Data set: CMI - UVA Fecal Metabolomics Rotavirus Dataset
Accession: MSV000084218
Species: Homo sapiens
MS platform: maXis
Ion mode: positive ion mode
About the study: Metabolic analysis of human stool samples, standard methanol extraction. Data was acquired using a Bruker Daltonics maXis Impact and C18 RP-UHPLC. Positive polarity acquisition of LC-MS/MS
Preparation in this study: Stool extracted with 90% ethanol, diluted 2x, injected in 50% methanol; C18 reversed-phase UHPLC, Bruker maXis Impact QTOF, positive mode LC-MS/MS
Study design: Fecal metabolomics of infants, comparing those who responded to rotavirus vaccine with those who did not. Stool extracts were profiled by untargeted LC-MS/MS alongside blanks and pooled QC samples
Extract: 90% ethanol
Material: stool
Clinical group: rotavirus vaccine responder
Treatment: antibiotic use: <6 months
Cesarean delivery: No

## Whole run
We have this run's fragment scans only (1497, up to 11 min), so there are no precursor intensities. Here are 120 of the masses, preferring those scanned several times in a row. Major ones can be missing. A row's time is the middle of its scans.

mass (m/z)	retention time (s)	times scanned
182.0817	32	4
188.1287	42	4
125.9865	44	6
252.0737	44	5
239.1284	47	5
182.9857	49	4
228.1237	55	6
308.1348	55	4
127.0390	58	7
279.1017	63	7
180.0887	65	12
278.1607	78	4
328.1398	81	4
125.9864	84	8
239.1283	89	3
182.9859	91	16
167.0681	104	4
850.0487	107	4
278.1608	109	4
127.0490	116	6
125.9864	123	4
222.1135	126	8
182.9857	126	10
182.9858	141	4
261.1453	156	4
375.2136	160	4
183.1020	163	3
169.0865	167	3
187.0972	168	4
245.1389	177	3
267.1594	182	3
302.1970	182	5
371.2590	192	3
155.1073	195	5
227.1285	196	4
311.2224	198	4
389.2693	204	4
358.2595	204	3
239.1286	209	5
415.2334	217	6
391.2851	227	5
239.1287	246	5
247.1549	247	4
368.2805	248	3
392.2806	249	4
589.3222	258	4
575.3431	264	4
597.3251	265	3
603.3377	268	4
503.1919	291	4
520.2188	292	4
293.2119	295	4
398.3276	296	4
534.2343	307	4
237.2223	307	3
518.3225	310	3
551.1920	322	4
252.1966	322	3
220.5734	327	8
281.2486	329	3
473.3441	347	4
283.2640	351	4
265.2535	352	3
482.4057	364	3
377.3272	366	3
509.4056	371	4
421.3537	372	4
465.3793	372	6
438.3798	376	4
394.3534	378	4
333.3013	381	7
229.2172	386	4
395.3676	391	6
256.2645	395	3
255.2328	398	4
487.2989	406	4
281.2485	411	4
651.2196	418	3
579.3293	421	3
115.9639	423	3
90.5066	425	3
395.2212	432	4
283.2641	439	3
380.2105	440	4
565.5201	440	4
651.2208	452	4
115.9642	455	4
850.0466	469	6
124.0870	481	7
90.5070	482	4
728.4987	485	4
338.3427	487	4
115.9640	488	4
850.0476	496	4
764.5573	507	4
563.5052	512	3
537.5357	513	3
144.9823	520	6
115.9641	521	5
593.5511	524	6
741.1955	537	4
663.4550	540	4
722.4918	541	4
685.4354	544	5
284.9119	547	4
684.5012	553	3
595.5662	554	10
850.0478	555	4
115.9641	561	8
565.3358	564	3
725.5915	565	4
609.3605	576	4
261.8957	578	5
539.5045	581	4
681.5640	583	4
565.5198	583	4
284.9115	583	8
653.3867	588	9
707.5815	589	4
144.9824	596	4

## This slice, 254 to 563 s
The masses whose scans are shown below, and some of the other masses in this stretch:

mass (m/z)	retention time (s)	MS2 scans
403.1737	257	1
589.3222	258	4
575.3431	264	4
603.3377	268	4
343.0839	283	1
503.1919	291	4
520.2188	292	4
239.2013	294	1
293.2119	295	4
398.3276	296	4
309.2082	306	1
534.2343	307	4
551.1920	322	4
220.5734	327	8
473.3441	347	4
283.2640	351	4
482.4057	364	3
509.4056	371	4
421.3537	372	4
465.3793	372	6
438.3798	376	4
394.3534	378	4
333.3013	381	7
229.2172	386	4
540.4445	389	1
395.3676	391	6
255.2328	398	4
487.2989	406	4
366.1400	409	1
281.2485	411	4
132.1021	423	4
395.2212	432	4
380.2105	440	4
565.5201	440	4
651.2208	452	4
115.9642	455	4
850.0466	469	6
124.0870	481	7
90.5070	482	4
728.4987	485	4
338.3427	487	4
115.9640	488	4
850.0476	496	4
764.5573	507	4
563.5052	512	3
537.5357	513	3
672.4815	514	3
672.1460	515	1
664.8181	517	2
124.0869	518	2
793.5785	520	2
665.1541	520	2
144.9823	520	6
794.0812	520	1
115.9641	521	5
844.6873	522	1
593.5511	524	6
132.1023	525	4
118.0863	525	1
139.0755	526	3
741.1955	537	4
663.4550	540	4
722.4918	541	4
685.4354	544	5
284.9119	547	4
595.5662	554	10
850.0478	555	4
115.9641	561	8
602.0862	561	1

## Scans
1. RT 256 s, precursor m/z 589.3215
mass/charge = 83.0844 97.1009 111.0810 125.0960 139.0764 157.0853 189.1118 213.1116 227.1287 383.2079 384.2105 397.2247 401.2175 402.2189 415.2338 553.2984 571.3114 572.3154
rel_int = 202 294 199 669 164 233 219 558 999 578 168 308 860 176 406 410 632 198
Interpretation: Best ion formula, uncertain: C29H49O12+.
Annotated peaks: m/z 571.3114 C29H47O11+ (loss of H2O) | m/z 415.2338 C21H35O8+ | m/z 401.2175 C20H33O8+ | m/z 383.2079 C20H31O7+ | m/z 227.1287 C12H19O4+ | m/z 213.1116 C11H17O4+ | m/z 189.1118 C9H17O4+ | m/z 157.0853 C8H13O3+ | m/z 139.0764 C8H11O2+ | m/z 125.0960 C8H13O+ | m/z 111.0810 C7H11O+ | m/z 97.1009 C7H13+

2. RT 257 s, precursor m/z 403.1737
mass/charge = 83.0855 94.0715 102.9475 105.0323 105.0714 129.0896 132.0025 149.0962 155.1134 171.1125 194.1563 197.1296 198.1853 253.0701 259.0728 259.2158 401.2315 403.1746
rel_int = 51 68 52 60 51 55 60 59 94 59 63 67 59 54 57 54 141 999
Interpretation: Best ion formula, uncertain: C20H28NaO7+. Another ion of the same compound would help confirm this.

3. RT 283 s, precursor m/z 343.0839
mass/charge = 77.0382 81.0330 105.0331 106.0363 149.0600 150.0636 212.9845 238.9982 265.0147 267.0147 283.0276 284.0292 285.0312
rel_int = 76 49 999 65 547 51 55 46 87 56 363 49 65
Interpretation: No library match. No formula scored well. Low-mass fragments fit 105.0331 C7H5O+, 77.0382 C6H5+. Often a marker: 105.0331 (benzoyl); isomers are possible.

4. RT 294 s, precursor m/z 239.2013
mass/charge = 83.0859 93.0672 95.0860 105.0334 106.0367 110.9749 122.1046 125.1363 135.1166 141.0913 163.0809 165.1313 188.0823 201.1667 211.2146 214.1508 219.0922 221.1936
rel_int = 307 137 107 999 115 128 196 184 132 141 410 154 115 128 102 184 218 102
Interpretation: Ion formula C15H27O2+; adduct and structure open.

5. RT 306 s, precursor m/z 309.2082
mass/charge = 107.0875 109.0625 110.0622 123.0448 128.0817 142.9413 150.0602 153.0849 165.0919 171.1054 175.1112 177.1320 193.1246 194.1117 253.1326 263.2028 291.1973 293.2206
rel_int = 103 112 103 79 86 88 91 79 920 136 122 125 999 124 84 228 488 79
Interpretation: Best ion formula, uncertain: C18H29O4+. A better scan would help confirm this.

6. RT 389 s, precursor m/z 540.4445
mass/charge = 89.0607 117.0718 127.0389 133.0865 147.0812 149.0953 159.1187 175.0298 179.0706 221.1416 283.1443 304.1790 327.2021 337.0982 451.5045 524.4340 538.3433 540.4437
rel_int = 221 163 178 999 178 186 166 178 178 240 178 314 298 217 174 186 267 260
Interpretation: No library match. No formula scored well. Low-mass fragments fit 133.0865 C6H13O3+, 127.0389 C6H7O3+. Often a marker: 133.0865 (polyethylene glycol unit); isomers are possible.

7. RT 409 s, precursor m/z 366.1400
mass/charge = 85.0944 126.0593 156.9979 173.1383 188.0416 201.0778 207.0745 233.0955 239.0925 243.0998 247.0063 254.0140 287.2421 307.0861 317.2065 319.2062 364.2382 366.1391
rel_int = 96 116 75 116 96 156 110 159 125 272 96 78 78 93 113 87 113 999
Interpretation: Best ion formula, uncertain: C20H22NaO5+. The selected precursor is its M+1 isotope peak.

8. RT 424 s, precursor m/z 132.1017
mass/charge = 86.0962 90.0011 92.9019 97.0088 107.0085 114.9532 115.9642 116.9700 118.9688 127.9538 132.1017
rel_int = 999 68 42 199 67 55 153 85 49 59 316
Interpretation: Tentatively Leucine, CC(C)CC(N)C(=O)O or a related isomer (C6H13NO2, [M+H]+). Estimated probability 0.52. Likely class: Carboxylic acids and derivatives.
Annotated peaks: m/z 132.1017 precursor | m/z 86.0962 C5H12N+ (loss of CH2O2)

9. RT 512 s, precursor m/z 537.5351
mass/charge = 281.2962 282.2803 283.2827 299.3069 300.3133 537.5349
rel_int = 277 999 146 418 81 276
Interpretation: Ion formula C34H69N2O2+; adduct and structure open.

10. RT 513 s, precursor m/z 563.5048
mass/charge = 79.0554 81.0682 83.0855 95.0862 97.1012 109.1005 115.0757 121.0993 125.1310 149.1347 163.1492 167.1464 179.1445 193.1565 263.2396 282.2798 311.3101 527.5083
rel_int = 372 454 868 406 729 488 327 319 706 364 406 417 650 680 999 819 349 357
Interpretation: Best ion formula, uncertain: C36H67O4+.

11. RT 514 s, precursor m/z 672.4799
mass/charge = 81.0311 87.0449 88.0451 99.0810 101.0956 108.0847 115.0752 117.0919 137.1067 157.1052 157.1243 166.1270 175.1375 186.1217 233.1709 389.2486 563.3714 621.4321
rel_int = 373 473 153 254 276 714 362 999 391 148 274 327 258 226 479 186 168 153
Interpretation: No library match. No formula scored well. Low-mass fragments fit 115.0752 C6H11O2+, 99.0810 C6H11O+.

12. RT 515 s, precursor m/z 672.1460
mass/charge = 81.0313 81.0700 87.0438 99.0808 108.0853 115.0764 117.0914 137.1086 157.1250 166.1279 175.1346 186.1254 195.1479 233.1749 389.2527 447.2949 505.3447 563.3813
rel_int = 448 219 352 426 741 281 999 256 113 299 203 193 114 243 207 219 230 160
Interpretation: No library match. No formula scored well. Low-mass fragments fit 117.0914 C6H13O2+, 99.0808 C6H11O+, 87.0438 C4H7O2+, 81.0700 C6H9+.

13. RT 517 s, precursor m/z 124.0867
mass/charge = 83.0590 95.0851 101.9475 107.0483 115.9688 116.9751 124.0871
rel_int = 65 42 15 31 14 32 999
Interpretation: Reads as inorganic or metal-containing ion. A better scan would help confirm this. Estimated probability 0.75.

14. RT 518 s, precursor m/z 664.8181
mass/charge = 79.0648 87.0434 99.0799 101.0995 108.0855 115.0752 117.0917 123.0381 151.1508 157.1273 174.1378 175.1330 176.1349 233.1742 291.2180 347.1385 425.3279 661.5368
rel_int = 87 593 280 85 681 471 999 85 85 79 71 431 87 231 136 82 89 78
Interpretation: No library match. No formula scored well. Low-mass fragments fit 115.0752 C6H11O2+.

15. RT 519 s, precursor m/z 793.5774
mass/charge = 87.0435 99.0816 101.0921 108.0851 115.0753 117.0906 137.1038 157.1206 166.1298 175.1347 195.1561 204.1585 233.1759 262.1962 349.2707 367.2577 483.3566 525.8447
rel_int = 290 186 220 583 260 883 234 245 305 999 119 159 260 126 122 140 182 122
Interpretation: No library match. No formula scored well. Low-mass fragments fit 117.0906 C6H13O2+, 115.0753 C6H11O2+.

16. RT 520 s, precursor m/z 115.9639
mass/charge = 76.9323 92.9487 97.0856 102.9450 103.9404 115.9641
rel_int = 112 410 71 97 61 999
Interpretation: Reads as inorganic or metal-containing ion. Estimated probability 0.65.

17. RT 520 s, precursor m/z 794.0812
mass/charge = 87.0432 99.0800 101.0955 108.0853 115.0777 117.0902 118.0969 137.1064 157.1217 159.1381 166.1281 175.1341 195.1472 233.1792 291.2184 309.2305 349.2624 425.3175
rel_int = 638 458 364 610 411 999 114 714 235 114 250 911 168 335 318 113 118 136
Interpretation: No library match. No formula scored well. Low-mass fragments fit 159.1381 C9H19O2+, 99.0800 C6H11O+.

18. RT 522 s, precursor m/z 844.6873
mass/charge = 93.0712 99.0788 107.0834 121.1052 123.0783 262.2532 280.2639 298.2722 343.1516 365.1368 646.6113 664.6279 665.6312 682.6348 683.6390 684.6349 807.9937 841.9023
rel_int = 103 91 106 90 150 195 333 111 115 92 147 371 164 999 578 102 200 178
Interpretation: Ion formula C48H94NO10+; adduct and structure open. A better scan would help confirm this.

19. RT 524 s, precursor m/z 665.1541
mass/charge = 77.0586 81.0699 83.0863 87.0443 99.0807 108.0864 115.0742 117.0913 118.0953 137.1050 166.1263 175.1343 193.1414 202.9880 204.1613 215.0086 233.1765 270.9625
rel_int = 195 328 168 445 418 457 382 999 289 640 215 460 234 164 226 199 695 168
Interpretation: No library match. No formula scored well. Low-mass fragments fit 117.0913 C6H13O2+, 99.0807 C6H11O+, 87.0443 C4H7O2+, 81.0699 C6H9+.

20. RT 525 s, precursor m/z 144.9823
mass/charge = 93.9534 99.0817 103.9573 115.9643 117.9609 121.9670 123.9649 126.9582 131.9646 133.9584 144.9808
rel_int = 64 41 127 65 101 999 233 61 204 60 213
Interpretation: Reads as inorganic or metal-containing ion. Estimated probability 0.80.

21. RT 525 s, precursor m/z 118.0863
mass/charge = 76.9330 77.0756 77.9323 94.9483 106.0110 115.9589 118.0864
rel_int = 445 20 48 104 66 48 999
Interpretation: Reads as inorganic or metal-containing ion. Estimated probability 0.80.

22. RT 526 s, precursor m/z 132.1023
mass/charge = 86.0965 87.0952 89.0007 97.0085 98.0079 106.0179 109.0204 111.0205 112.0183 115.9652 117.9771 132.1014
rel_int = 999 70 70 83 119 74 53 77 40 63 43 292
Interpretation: Ion C6H14NO2+, likely [M+H]+ of C6H13NO2; structure open. Estimated probability 0.80. Likely class: Carboxylic acids and derivatives. A better scan would help confirm this.
Annotated peaks: m/z 132.1014 precursor | m/z 86.0965 C5H12N+ (loss of CH2O2)
Possible structures for C6H13NO2 [M+H]+ (probability): Leucine, CC(C)CC(N)C(=O)O 20% | Isoleucine, CCC(C)C(N)C(=O)O 5% | not listed 75%

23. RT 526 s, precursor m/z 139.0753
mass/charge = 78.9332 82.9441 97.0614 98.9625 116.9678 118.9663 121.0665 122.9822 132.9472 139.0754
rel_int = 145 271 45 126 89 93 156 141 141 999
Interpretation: Best ion formula, uncertain: C8H11O2+. A better scan would help confirm this.

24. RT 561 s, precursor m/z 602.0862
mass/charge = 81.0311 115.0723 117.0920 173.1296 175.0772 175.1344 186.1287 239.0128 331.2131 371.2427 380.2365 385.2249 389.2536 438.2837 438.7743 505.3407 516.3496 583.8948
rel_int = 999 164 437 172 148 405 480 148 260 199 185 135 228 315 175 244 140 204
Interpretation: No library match. No formula scored well.

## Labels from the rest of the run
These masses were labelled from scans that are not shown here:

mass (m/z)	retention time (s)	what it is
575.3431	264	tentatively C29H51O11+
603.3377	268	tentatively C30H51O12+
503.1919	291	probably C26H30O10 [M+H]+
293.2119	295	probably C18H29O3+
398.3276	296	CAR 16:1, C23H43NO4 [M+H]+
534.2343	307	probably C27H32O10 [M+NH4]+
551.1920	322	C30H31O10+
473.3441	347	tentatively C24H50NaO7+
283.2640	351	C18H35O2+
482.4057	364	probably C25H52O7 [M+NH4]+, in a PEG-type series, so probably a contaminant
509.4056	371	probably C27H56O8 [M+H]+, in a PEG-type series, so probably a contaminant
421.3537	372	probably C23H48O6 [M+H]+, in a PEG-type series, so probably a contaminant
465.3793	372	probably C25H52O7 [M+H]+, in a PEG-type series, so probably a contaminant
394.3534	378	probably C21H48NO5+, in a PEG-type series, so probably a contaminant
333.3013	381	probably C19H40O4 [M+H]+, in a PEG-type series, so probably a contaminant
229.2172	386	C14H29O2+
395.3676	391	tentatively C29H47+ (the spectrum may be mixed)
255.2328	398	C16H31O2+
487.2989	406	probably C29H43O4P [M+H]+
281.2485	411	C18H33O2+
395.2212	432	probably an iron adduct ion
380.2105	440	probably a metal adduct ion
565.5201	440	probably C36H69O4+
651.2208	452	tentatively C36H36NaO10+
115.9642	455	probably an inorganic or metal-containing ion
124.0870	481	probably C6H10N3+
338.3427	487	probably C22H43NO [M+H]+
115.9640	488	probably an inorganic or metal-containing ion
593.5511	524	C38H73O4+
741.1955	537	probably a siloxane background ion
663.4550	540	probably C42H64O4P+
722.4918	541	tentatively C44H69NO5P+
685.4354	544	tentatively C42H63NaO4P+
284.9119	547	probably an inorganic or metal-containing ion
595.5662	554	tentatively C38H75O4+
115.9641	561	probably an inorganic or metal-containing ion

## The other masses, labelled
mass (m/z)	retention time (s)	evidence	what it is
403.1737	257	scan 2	tentatively C20H28NaO7+
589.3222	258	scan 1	tentatively C29H49O12+
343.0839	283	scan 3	unknown
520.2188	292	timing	probably [M+NH4]+ of the molecule that gives 503.1919 (C26H30O10)
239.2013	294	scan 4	probably C15H27O2+
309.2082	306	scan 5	tentatively C18H29O4+
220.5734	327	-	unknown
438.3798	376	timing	probably [M+NH4]+ of the molecule that gives 421.3537 (C23H48O6), in a PEG-type series, so probably a contaminant
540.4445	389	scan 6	unknown
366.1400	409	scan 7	perhaps an isotope peak of C20H22NaO5+
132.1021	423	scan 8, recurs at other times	tentatively Leucine or an isomer, C6H13NO2 [M+H]+ (perhaps background, or a peak's tail)
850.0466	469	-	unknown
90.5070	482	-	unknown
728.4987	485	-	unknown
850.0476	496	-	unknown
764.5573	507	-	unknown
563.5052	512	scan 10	tentatively C36H67O4+
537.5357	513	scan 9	probably C34H69N2O2+
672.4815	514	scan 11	unknown
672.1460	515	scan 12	unknown
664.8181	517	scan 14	unknown
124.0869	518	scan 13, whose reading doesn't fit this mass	unknown
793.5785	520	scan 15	unknown
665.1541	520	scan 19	unknown
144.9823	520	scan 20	probably an inorganic or metal-containing ion
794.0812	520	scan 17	unknown
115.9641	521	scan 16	probably an inorganic or metal-containing ion
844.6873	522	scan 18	probably C48H94NO10+
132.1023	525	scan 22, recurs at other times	probably C6H13NO2 [M+H]+ (perhaps background, or a peak's tail)
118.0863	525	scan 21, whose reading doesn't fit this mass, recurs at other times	unknown (perhaps background, or a peak's tail)
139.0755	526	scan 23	tentatively C8H11O2+
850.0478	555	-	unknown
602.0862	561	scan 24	unknown

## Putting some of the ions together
- At 291 s, 2 masses probably come from one molecule, C26H30O10: 503.1919 [M+H]+ and 520.2188 [M+NH4]+.
- At 372 s, 2 masses probably come from one molecule, C23H48O6, in a PEG-type series, so probably a contaminant: 421.3537 [M+H]+ and 438.3798 [M+NH4]+.